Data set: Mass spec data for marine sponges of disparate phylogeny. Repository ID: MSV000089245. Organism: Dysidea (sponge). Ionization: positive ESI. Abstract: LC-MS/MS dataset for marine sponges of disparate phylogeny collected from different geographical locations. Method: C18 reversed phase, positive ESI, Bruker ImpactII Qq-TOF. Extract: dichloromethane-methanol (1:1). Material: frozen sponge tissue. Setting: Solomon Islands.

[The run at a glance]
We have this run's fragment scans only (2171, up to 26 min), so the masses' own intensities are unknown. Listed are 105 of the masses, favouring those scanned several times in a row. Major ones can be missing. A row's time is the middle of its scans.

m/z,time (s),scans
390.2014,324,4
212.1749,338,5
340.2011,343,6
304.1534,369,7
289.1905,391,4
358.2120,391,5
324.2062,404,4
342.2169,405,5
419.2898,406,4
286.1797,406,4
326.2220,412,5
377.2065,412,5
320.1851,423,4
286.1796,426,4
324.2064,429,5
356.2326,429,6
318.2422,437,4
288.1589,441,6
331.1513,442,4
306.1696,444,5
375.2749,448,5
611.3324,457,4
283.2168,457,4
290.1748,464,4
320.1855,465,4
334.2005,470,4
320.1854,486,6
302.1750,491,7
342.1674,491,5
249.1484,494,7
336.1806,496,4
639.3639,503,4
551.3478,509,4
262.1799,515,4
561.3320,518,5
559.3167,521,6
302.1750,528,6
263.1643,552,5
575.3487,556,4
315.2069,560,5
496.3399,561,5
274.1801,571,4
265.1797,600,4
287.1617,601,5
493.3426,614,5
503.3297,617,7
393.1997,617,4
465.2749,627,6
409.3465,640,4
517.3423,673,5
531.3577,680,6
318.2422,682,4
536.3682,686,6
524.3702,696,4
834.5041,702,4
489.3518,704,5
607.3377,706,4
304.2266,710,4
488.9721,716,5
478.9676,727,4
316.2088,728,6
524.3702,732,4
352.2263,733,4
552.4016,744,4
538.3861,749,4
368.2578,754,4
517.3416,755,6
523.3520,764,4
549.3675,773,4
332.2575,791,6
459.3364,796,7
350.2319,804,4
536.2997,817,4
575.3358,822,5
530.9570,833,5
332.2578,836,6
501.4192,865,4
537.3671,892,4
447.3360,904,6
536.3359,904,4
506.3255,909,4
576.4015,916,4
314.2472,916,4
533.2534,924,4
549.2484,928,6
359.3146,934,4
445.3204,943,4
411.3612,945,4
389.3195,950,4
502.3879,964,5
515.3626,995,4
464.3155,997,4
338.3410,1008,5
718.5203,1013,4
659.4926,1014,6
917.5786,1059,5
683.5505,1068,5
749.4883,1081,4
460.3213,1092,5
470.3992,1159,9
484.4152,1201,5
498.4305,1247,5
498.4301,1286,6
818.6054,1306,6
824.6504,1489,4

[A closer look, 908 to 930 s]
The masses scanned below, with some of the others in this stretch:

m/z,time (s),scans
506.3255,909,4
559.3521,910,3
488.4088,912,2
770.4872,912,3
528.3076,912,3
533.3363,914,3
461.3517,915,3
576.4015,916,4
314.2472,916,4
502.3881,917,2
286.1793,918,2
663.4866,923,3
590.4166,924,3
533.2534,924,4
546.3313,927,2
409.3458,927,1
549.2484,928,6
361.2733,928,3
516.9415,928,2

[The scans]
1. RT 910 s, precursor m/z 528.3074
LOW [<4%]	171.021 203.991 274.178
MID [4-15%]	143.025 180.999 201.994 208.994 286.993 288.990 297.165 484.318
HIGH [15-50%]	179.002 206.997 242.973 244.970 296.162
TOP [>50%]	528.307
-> Best ion formula, uncertain: C32H43NNaO4+. Another ion of the same compound would help confirm this.

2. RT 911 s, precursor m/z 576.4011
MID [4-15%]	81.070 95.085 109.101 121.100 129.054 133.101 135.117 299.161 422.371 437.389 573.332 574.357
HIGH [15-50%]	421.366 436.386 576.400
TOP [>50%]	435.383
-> Best ion formula, uncertain: C30H59NO7P+. Class: Glycerophospholipids.
Fragment ions:
576.400: C30H59NO7P+ precursor
435.383: C28H51O3+
421.366: C27H49O3+
299.161: C12H28O6P+
133.101: C10H13+
129.054: C6H9O3+
109.101: C8H13+
95.085: C7H11+
81.070: C6H9+

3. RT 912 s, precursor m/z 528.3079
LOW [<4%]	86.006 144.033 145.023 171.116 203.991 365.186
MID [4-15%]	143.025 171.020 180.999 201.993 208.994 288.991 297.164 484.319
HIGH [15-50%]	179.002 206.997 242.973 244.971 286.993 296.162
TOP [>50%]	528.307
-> Best ion formula, uncertain: C32H43NNaO4+. Another ion of the same compound would help confirm this.

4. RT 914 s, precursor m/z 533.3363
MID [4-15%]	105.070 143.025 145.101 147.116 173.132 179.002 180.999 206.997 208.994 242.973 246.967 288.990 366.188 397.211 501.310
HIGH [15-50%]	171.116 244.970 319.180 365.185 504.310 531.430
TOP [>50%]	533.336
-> Neutral losses: CH4O to 501.310. By mass alone: 173.132 C13H17+, 171.116 C13H15+, 147.116 C11H15+, 145.101 C11H13+, 105.070 C8H9+.

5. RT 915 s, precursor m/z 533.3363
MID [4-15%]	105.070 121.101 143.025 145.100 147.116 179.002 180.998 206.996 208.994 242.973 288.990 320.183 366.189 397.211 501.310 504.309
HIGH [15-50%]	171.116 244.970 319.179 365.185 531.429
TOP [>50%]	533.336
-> Neutral losses: CH4O to 501.310. By mass alone: 105.070 C8H9+.

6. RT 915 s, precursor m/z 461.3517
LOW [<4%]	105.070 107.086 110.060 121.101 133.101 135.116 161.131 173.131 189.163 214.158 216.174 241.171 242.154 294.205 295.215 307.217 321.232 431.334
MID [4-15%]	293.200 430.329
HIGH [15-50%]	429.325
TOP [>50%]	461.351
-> Best ion formula, uncertain: C31H45N2O+.
Fragment ions:
461.351: C31H45N2O+ precursor
429.325: C30H41N2+ loss of CH4O
321.232: C22H29N2+
307.217: C21H27N2+
293.200: C20H25N2+
242.154: C16H20NO+

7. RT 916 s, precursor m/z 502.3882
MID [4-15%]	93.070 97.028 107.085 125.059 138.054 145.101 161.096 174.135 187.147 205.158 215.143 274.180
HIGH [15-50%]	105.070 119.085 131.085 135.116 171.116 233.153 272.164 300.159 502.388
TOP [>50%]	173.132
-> Best ion formula, uncertain: C31H52NO4+.
Fragment ions:
502.388: C31H52NO4+ precursor
274.180: C17H24NO2+
272.164: C17H22NO2+
233.153: C15H21O2+
215.143: C15H19O+
205.158: C14H21O+
187.147: C14H19+
173.132: C13H17+
171.116: C13H15+
161.096: C11H13O+
145.101: C11H13+
138.054: C7H8NO2+
131.085: C10H11+
125.059: C7H9O2+
119.085: C9H11+
107.085: C8H11+
105.070: C8H9+
97.028: C5H5O2+
93.070: C7H9+

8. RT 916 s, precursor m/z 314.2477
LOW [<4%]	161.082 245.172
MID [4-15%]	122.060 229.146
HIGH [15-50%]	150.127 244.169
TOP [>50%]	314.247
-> C21H32NO+; most likely C21H31NO as [M+H]+. No structure assigned.
Structure candidates for C21H31NO [M+H]+, most likely first:
CCCCCc1cc(N)c2c(c1)OC(C)(C)C1CCC(C)=CC21 0.13
something else 0.87
Fragment ions:
314.247: C21H32NO+ precursor
244.169: C16H22NO+ loss of C5H10
229.146: C15H19NO+•
150.127: C10H16N+
122.060: C7H8NO+

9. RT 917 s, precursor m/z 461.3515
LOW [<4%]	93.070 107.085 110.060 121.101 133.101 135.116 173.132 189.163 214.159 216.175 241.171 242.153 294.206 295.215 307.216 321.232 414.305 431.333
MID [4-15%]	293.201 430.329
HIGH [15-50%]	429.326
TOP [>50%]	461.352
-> Best ion formula, uncertain: C31H45N2O+.
Fragment ions:
461.352: C31H45N2O+ precursor
429.326: C30H41N2+ loss of CH4O
321.232: C22H29N2+
307.216: C21H27N2+
293.201: C20H25N2+
242.153: C16H20NO+
173.132: C13H17+
107.085: C8H11+

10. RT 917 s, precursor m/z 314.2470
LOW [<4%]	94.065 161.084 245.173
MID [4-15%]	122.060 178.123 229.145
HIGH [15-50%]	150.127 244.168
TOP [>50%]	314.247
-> C21H32NO+; most likely C21H31NO as [M+H]+. No structure assigned.

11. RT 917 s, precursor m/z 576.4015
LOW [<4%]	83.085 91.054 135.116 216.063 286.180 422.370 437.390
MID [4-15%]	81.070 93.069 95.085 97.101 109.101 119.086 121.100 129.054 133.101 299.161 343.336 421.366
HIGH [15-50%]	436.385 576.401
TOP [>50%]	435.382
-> Best ion formula, uncertain: C30H59NO7P+. Class: Glycerophospholipids.
Fragment ions:
576.401: C30H59NO7P+ precursor
435.382: C28H51O3+
343.336: C25H43+
299.161: C12H28O6P+
133.101: C10H13+
129.054: C6H9O3+
119.086: C9H11+
109.101: C8H13+
97.101: C7H13+
95.085: C7H11+
93.069: C7H9+
81.070: C6H9+

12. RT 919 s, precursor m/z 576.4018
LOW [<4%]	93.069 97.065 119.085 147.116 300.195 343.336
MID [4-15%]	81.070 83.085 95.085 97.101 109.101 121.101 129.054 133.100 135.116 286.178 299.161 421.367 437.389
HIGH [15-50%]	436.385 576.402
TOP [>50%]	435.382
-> Best ion formula, uncertain: C30H59NO7P+. Class: Glycerophospholipids.
Fragment ions:
576.402: C30H59NO7P+ precursor
435.382: C28H51O3+
421.367: C27H49O3+
299.161: C12H28O6P+
286.178: C11H29NO5P+
133.100: C10H13+
129.054: C6H9O3+
109.101: C8H13+
97.101: C7H13+
95.085: C7H11+
83.085: C6H11+
81.070: C6H9+

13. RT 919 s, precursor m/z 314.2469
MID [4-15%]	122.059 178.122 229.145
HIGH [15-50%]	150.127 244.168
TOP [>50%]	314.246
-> C21H32NO+; most likely C21H31NO as [M+H]+. No structure assigned.

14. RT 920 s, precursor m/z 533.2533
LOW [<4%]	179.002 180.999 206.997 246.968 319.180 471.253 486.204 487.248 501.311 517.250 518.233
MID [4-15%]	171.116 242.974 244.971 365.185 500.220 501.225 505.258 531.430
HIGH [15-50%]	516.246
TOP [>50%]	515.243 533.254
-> C33H33N4O3+; most likely C33H32N4O3 as [M+H]+. No structure assigned. Class: Tetrapyrroles and derivatives. This scan alone may not settle the call.
Fragment ions:
533.254: C33H33N4O3+ precursor
515.243: C33H31N4O2+ loss of H2O
505.258: C32H33N4O2+ loss of CO
500.220: C32H28N4O2+•
487.248: C32H31N4O+ loss of CH2O2
471.253: C32H31N4+ loss of CH2O3
365.185: C22H25N2O3+
319.180: C21H23N2O+
171.116: C13H15+

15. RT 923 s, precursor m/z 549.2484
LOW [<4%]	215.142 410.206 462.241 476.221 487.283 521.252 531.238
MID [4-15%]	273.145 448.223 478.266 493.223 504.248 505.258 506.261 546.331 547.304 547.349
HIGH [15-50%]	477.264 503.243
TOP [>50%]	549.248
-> Best ion formula, uncertain: C33H33N4O4+.
Fragment ions:
549.248: C33H33N4O4+ precursor
531.238: C33H31N4O3+ loss of H2O
521.252: C32H33N4O3+ loss of CO
505.258: C32H33N4O2+ loss of CO2
503.243: C32H31N4O2+ loss of CH2O2
493.223: C30H29N4O3+ loss of C3H4O
477.264: C31H33N4O+ loss of C2O3
476.221: C32H30NO3+ loss of CH3N3O
410.206: C23H28N3O4+
215.142: C15H19O+

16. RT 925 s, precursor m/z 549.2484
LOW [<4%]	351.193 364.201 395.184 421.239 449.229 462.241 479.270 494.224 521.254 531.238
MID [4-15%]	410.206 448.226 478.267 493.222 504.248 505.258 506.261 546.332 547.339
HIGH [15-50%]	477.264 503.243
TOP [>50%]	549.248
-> Best ion formula, uncertain: C33H33N4O4+.
Fragment ions:
549.248: C33H33N4O4+ precursor
531.238: C33H31N4O3+ loss of H2O
521.254: C32H33N4O3+ loss of CO
505.258: C32H33N4O2+ loss of CO2
503.243: C32H31N4O2+ loss of CH2O2
493.222: C30H29N4O3+ loss of C3H4O
477.264: C31H33N4O+ loss of C2O3
421.239: C28H29N4+
410.206: C23H28N3O4+
364.201: C22H26N3O2+

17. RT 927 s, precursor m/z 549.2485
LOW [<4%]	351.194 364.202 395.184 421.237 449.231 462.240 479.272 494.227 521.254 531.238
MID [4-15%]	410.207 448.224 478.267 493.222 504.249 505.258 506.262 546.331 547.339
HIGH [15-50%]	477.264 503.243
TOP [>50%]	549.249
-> C33H33N4O4+; most likely C33H32N4O4 as [M+H]+. No structure assigned. Class: Tetrapyrroles and derivatives.
Structure candidates for C33H32N4O4 [M+H]+, most likely first:
C=Cc1c(C)c2cc3nc4c5c6nc(cc7[nH]c(cc1[nH]2)c(C)c7CC)C(C)=C6C(=O)OC5(O)C(=O)CCC4C3C 0.10
C=CC1=C(C)c2cc3[nH]c(c4c5[nH]c(cc6nc(cc1n2)C(C)=C6CC)c(C)c5C(=O)OC4=O)C(CCC=O)C3C (in silico) 0.09
something else 0.81
Fragment ions:
549.249: C33H33N4O4+ precursor
531.238: C33H31N4O3+ loss of H2O
521.254: C32H33N4O3+ loss of CO
505.258: C32H33N4O2+ loss of CO2
503.243: C32H31N4O2+ loss of CH2O2
493.222: C30H29N4O3+ loss of C3H4O
477.264: C31H33N4O+ loss of C2O3
410.207: C23H28N3O4+
364.202: C22H26N3O2+

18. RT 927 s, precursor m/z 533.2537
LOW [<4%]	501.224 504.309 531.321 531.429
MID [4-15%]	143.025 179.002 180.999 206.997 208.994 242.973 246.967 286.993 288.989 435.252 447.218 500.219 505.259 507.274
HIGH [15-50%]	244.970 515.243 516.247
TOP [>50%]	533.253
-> Neutral losses: H2O to 515.243, CO to 505.259.

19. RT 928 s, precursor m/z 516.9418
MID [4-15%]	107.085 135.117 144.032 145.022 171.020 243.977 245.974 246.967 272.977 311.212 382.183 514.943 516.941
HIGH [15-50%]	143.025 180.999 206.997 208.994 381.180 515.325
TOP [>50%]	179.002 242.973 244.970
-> By mass alone: 107.085 C8H11+.

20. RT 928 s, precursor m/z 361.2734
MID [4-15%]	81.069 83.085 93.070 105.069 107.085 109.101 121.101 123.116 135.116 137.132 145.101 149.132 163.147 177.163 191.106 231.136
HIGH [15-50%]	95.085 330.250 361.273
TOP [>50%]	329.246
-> Best ion formula, uncertain: C23H37O3+.
Structure candidates for C23H36O3 [M+H]+, most likely first:
CCC(C=CC(C)C1CCC2C3=CC(=O)OC3(OC)CCC21C)C(C)C 0.28
something else 0.72
Fragment ions:
361.273: C23H37O3+ precursor
329.246: C22H33O2+ loss of CH4O
191.106: C12H15O2+
163.147: C12H19+
149.132: C11H17+
145.101: C11H13+
137.132: C10H17+
123.116: C9H15+
109.101: C8H13+
107.085: C8H11+
105.069: C8H9+
95.085: C7H11+
93.070: C7H9+
83.085: C6H11+
81.069: C6H9+

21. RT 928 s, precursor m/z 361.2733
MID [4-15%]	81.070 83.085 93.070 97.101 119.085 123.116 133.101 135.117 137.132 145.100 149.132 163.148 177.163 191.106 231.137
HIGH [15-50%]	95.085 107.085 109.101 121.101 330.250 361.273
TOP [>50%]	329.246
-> Best ion formula, uncertain: C23H37O3+.
Structure candidates for C23H36O3 [M+H]+, most likely first:
CCC(C=CC(C)C1CCC2C3=CC(=O)OC3(OC)CCC21C)C(C)C 0.28
something else 0.72
Fragment ions:
361.273: C23H37O3+ precursor
329.246: C22H33O2+ loss of CH4O
231.137: C15H19O2+
191.106: C12H15O2+
177.163: C13H21+
163.148: C12H19+
149.132: C11H17+
145.100: C11H13+
137.132: C10H17+
133.101: C10H13+
123.116: C9H15+
119.085: C9H11+
109.101: C8H13+
107.085: C8H11+
97.101: C7H13+
95.085: C7H11+
93.070: C7H9+
83.085: C6H11+
81.070: C6H9+

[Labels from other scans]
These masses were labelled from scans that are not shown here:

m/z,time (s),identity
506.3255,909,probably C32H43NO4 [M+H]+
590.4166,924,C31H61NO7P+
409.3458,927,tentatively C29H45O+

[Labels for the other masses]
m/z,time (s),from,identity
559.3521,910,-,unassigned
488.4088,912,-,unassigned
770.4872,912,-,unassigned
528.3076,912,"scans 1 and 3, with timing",probably [M+Na]+ of the molecule that gives 506.3255 (C32H43NO4)
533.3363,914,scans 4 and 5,unassigned
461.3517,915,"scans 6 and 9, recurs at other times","tentatively C31H45N2O+ (perhaps background, or a peak's tail)"
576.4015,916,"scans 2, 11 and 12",tentatively C30H59NO7P+
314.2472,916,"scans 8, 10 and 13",probably C21H31NO [M+H]+
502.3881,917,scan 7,tentatively C31H52NO4+
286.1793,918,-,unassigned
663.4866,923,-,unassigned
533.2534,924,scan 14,probably C33H32N4O3 [M+H]+
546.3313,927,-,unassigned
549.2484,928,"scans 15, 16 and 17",probably C33H32N4O4 [M+H]+
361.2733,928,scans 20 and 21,tentatively C23H37O3+
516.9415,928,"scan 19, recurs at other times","unassigned (perhaps background, or a peak's tail)"

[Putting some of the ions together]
- At 909 s, 2 masses probably come from one molecule, C32H43NO4: 506.3255 [M+H]+ and 528.3076 [M+Na]+.